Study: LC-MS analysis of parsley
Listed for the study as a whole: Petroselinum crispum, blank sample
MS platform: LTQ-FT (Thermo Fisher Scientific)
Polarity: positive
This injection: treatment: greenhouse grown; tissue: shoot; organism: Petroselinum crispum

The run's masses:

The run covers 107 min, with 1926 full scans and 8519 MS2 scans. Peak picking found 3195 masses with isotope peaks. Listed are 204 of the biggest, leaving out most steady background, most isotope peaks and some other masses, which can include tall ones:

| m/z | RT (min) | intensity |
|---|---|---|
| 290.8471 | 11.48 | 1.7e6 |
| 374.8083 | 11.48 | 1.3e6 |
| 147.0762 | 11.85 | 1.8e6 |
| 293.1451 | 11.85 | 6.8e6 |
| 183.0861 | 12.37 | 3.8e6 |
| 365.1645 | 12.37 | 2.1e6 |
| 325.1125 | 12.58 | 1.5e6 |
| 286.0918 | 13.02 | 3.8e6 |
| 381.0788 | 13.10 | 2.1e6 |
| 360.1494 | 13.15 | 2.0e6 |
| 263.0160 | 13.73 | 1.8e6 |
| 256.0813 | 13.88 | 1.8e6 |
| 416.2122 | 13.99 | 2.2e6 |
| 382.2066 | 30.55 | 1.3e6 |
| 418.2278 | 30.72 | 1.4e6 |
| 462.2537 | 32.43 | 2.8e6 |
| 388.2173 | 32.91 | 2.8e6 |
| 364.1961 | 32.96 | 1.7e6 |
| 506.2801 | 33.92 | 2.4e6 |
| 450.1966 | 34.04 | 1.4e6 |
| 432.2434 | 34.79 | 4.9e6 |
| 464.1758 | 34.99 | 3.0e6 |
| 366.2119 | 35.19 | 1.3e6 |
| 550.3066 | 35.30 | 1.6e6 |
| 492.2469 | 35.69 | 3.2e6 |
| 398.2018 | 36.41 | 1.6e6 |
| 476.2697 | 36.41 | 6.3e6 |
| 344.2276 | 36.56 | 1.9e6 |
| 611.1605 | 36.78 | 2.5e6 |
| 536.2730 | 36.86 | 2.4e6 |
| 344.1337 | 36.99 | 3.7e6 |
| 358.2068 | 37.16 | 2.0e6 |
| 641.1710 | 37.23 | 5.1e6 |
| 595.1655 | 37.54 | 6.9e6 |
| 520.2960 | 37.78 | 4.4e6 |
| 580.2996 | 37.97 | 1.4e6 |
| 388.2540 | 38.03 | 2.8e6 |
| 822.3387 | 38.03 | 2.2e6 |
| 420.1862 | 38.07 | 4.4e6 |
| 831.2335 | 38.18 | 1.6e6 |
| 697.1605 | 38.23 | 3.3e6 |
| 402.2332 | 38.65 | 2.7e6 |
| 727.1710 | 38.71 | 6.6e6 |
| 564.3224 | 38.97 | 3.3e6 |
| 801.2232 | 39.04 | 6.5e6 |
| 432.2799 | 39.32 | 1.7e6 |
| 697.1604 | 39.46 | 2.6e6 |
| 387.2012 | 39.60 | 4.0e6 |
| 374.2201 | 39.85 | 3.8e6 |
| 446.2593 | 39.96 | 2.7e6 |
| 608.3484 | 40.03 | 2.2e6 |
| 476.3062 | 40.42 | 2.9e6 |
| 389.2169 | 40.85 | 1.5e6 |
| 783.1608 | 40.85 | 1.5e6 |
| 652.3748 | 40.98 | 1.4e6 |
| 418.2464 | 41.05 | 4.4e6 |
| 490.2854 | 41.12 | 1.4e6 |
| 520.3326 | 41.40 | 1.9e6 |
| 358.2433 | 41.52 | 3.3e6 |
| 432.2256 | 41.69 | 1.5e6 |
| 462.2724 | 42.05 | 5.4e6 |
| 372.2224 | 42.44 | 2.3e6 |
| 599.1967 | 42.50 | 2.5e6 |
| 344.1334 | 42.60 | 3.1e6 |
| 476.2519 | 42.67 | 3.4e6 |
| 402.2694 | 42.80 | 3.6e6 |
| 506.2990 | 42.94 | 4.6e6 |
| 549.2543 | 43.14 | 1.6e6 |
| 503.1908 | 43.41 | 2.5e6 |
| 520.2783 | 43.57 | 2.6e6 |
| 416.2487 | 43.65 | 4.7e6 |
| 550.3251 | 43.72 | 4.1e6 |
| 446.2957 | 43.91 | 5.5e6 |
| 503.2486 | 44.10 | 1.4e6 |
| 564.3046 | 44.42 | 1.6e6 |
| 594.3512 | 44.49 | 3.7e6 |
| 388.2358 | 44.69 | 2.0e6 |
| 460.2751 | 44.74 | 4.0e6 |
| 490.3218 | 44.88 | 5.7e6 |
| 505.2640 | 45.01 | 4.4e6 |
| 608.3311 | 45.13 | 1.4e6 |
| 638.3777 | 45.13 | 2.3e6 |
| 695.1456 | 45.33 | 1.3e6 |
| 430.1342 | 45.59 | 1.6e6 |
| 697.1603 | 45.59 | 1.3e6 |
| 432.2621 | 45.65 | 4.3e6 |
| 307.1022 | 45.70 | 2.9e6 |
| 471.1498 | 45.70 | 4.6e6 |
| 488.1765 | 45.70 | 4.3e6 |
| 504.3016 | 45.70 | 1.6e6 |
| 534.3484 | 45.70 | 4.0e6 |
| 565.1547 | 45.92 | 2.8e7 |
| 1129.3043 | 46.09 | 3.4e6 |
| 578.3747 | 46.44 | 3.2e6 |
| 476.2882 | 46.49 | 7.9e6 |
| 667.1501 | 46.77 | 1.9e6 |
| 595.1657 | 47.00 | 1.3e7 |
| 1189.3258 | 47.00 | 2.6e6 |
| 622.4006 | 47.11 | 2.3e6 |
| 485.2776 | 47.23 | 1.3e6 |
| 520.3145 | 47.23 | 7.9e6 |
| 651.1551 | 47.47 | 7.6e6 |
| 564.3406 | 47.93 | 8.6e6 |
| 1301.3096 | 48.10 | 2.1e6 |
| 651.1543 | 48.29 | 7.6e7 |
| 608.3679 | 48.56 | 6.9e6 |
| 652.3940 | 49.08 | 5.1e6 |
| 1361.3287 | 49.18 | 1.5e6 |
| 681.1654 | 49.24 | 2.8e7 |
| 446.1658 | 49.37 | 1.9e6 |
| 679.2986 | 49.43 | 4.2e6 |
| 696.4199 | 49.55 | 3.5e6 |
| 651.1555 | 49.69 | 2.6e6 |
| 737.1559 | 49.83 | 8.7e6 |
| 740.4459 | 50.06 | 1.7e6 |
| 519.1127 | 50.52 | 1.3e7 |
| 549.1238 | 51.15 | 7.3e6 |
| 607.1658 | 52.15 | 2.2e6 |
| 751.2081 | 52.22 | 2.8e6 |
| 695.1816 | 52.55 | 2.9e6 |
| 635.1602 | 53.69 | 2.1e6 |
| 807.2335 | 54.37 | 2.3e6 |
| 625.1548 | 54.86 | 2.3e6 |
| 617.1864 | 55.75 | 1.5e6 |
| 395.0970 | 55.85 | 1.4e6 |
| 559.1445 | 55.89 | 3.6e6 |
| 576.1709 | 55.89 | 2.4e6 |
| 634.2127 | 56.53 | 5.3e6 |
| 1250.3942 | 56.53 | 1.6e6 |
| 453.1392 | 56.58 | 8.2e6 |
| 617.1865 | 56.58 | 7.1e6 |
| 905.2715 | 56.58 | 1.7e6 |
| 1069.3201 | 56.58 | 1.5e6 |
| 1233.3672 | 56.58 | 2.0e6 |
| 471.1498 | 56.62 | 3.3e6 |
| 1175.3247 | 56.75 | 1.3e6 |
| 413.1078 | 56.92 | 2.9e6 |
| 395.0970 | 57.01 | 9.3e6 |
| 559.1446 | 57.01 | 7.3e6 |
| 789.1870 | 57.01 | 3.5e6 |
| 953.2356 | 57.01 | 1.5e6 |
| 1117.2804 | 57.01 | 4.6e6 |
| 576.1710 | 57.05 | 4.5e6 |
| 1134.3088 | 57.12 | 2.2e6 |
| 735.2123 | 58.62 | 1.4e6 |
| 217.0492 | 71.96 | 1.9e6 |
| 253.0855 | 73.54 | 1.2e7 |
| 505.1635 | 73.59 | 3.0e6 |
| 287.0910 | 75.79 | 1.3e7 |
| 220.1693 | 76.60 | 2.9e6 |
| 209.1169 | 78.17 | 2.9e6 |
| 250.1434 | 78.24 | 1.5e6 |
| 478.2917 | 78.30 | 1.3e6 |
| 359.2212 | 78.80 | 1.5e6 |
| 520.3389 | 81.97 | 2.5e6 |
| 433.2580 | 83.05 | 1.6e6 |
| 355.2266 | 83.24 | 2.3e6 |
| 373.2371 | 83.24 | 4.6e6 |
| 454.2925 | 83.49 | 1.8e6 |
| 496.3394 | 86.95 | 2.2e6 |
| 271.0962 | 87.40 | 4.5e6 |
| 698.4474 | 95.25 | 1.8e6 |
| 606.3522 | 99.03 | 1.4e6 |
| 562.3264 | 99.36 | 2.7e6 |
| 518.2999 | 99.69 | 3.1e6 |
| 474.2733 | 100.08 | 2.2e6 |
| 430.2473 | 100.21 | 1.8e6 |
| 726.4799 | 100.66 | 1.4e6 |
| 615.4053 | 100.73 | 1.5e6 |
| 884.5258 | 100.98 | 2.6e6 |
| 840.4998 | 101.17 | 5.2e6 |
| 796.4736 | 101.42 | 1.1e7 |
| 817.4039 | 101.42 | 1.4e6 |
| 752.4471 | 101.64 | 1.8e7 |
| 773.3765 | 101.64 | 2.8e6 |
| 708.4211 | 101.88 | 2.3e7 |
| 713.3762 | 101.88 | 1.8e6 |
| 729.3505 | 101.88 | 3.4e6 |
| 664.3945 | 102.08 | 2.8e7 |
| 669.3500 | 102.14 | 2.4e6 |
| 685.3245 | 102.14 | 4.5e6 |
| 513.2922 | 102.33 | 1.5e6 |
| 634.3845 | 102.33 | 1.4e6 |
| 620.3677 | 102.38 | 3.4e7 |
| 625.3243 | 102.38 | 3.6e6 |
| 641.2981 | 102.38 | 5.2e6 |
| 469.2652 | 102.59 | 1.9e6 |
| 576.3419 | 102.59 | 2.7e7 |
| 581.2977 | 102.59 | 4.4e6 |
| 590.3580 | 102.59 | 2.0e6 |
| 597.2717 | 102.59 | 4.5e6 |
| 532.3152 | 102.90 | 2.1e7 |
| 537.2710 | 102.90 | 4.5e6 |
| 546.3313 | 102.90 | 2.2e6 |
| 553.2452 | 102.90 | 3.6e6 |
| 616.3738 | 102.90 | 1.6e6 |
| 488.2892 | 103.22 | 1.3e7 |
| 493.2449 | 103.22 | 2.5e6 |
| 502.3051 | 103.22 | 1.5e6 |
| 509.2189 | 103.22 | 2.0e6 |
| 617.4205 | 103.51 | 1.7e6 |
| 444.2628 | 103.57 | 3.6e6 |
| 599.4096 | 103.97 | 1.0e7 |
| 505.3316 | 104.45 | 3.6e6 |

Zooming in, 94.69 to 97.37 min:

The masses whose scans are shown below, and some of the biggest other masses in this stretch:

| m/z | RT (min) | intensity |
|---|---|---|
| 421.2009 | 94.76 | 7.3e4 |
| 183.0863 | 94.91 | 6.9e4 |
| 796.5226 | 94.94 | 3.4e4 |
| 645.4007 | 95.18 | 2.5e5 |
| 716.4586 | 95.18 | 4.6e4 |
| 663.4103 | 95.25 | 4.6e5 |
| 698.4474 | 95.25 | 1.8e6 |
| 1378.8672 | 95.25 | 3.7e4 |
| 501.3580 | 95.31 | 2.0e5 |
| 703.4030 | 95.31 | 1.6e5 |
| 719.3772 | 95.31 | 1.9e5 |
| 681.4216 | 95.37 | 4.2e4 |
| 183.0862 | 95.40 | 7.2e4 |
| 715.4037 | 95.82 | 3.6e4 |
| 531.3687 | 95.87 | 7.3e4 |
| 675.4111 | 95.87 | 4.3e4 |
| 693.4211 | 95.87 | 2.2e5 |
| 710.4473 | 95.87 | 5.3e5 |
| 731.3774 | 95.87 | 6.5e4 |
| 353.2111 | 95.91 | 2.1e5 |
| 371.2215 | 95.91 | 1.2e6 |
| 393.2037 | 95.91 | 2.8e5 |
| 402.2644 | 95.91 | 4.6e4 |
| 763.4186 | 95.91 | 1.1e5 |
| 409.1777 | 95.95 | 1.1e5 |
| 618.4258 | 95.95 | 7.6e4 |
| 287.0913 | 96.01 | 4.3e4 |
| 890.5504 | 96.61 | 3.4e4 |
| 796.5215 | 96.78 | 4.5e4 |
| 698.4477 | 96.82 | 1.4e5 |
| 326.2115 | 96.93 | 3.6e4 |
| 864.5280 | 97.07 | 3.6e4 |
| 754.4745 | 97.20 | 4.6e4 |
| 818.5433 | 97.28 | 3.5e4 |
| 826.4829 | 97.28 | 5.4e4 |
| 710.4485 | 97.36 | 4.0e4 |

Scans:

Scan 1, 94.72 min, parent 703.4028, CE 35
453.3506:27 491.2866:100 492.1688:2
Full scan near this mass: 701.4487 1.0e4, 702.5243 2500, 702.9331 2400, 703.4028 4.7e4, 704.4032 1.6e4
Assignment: Tentative formulas, best first: C37H60NaO11+, score 0.32.

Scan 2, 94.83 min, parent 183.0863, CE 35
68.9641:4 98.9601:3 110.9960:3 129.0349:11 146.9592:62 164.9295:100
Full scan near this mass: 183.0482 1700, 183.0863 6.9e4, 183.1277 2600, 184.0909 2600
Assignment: Tentative composition C6H15O6+. Some main peaks are unassigned, so the spectrum may be mixed.

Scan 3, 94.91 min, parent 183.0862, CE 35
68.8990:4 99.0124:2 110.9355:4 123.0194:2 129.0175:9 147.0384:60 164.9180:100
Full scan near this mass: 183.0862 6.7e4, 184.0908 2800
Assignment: Tentative composition C6H15O6+. A better scan would help confirm this. Some main peaks are unassigned, so the spectrum may be mixed.

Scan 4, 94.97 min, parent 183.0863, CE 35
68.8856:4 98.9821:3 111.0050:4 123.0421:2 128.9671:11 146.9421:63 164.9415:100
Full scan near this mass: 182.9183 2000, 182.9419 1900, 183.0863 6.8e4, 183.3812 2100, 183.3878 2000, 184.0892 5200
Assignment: Tentative composition C6H15O6+. A better scan would help confirm this. Some main peaks are unassigned, so the spectrum may be mixed.

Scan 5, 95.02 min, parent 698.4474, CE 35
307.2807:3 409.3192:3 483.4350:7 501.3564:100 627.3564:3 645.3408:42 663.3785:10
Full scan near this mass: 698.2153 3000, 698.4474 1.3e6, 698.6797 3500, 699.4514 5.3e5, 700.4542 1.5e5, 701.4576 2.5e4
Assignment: Tentative composition C37H64NO11+.

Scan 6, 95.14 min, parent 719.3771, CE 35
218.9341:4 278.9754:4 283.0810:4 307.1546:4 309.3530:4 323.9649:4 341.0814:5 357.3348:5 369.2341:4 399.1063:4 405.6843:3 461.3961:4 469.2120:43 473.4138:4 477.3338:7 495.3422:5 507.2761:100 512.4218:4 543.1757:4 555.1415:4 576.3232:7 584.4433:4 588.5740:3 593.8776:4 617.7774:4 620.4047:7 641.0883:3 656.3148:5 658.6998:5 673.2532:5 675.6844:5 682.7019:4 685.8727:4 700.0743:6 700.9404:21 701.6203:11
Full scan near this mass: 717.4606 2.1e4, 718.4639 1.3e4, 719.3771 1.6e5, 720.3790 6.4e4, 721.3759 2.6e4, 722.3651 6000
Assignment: Elutes with scan 5, and together they fit one molecule, C37H60O11, as [M+NH4]+ there and [M+K]+ here. Without that clue: Tentative formulas, best first: C34H59N2O12S+, score 0.23.

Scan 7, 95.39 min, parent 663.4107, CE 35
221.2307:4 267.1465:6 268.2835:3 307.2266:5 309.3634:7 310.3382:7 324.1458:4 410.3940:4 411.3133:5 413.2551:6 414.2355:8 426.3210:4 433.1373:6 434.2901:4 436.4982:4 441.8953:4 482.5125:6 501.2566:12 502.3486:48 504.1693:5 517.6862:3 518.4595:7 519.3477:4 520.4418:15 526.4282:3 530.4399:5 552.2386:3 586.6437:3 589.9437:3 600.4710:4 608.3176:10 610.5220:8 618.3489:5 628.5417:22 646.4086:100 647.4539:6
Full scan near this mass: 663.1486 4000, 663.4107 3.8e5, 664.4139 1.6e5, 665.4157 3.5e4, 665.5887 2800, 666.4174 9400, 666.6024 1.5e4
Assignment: Tentative composition C37H59O10+.

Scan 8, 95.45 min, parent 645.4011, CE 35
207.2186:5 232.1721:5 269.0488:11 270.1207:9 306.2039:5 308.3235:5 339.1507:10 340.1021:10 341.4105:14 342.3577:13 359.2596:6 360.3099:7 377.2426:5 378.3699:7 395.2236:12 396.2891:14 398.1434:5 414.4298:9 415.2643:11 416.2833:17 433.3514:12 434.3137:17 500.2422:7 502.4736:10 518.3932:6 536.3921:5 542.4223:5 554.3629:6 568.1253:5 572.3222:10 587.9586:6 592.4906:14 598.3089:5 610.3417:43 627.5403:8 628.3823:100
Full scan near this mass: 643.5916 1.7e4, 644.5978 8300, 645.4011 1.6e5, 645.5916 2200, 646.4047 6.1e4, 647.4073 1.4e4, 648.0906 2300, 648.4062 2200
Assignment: Tentative composition C38H53N4O5+.

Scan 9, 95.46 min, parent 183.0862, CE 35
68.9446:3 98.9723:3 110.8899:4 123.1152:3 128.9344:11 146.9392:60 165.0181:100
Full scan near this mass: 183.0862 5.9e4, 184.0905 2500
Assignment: Tentative composition C6H15O6+. Some main peaks are unassigned, so the spectrum may be mixed.

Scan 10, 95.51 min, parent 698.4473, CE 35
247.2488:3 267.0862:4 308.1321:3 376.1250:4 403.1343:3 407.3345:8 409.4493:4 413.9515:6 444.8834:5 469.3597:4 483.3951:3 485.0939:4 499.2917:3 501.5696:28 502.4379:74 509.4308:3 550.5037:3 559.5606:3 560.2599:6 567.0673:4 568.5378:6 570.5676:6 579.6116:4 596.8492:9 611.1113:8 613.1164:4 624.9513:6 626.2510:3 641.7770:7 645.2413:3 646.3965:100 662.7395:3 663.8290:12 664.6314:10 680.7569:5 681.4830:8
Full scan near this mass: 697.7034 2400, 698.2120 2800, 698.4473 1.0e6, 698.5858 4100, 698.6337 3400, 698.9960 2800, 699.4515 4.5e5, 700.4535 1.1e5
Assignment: Tentative composition C37H64NO11+.

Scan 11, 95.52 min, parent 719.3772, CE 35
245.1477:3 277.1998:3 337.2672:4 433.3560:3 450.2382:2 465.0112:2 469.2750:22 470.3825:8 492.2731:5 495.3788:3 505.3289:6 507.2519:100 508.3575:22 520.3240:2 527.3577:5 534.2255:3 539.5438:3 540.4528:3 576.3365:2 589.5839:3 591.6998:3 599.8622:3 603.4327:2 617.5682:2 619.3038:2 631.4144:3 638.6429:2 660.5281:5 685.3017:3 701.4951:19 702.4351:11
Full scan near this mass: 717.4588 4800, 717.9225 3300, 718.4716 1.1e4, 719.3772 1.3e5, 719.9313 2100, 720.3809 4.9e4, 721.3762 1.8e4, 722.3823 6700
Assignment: This mass peaks at the same time as that of scan 5, and together they fit one molecule, C37H60O11, as [M+NH4]+ there and [M+K]+ here. Without that clue: Tentative formulas, best first: C34H59N2O12S+, score 0.21.

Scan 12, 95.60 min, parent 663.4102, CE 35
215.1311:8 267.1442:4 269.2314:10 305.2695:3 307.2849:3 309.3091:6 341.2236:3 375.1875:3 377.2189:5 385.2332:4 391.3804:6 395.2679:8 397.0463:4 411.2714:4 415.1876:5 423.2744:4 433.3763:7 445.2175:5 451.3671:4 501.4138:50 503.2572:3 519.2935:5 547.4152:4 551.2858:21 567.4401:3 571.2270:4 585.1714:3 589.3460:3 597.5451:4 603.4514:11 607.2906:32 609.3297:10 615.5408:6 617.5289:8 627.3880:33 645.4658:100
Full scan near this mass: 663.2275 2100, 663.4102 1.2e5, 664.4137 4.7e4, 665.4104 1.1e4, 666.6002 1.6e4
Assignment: Tentative composition C37H59O10+. Some main peaks are unassigned, so the spectrum may be mixed.

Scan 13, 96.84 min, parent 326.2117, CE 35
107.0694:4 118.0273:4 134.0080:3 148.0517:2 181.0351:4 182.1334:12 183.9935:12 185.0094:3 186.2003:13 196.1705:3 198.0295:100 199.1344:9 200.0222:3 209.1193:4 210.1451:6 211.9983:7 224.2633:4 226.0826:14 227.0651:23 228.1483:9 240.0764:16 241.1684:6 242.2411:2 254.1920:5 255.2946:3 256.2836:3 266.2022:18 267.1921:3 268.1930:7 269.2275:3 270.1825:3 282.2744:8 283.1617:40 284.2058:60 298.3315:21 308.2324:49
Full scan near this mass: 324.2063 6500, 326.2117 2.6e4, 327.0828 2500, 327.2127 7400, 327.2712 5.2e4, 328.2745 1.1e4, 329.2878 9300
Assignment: Tentative composition C21H28NO2+. A better scan would help confirm this. Some main peaks are unassigned, so the spectrum may be mixed.

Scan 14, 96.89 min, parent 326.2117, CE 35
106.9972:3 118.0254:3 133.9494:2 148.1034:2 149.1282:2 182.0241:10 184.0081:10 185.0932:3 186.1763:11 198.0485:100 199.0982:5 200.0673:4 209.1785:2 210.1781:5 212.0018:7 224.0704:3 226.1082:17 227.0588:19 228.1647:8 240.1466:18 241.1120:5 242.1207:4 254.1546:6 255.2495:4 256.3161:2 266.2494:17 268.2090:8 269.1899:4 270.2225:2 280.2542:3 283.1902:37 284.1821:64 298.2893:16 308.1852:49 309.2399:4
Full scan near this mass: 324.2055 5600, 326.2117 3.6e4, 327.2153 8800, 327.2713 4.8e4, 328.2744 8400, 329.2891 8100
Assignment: Tentative composition C21H28NO2+. A better scan would help confirm this. Some main peaks are unassigned, so the spectrum may be mixed.

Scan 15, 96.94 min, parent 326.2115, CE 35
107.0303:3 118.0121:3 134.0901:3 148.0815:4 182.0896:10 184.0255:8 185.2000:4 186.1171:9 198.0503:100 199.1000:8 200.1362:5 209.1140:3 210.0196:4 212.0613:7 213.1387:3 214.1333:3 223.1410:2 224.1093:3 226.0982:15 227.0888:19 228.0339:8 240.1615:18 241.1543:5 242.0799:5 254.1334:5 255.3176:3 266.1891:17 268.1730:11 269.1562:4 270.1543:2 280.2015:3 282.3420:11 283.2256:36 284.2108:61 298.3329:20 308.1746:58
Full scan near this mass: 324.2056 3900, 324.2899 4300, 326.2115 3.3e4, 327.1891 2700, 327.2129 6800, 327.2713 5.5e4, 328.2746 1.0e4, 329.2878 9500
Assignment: Tentative composition C21H28NO2+. Some main peaks are unassigned, so the spectrum may be mixed.

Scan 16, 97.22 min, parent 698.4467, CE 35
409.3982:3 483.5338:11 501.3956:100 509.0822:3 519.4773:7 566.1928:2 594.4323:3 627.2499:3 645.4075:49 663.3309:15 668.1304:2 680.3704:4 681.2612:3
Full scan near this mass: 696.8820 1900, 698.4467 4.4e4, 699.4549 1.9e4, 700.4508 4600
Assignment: Tentative formulas, best first: C37H64NO11+, score 0.46.

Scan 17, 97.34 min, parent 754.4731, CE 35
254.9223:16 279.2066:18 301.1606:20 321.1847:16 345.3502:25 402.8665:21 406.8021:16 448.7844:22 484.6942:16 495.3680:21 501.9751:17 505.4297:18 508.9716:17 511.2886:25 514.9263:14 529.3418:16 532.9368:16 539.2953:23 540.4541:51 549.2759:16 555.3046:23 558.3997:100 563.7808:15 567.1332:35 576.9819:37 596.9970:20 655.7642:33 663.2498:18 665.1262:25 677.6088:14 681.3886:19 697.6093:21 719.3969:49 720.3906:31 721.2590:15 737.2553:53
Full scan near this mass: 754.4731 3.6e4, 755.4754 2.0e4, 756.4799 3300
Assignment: Tentative composition C40H68NO12+. Some main peaks are unassigned, so the spectrum may be mixed.

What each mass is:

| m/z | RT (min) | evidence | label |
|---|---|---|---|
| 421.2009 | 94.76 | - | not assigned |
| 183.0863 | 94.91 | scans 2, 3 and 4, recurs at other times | tentatively C6H15O6+ (the spectrum may be mixed) (perhaps background, or a peak's tail) |
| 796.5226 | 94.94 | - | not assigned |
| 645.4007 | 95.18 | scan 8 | tentatively C38H53N4O5+ |
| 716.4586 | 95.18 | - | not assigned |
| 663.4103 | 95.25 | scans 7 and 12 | tentatively C37H59O10+ |
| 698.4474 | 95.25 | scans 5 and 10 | tentatively C37H64NO11+ |
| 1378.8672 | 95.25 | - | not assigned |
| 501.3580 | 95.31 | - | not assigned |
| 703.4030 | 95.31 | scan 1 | not assigned |
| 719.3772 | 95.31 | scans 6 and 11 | not assigned |
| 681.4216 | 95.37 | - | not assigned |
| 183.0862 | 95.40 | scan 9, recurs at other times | tentatively C6H15O6+ (the spectrum may be mixed) (perhaps background, or a peak's tail) |
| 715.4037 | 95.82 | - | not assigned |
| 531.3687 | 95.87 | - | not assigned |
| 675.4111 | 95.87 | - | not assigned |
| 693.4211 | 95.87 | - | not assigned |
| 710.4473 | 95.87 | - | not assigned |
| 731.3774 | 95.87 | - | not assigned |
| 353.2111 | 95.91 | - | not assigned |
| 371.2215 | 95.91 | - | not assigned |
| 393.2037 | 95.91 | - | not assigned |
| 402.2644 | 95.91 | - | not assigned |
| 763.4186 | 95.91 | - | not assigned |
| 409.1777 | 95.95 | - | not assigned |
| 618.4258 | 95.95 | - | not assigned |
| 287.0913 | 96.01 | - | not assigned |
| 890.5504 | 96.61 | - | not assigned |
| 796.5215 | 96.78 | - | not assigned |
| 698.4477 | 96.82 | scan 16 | not assigned |
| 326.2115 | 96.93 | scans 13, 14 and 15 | tentatively C21H28NO2+ (the spectrum may be mixed) |
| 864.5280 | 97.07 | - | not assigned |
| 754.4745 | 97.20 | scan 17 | tentatively C40H68NO12+ (the spectrum may be mixed) |
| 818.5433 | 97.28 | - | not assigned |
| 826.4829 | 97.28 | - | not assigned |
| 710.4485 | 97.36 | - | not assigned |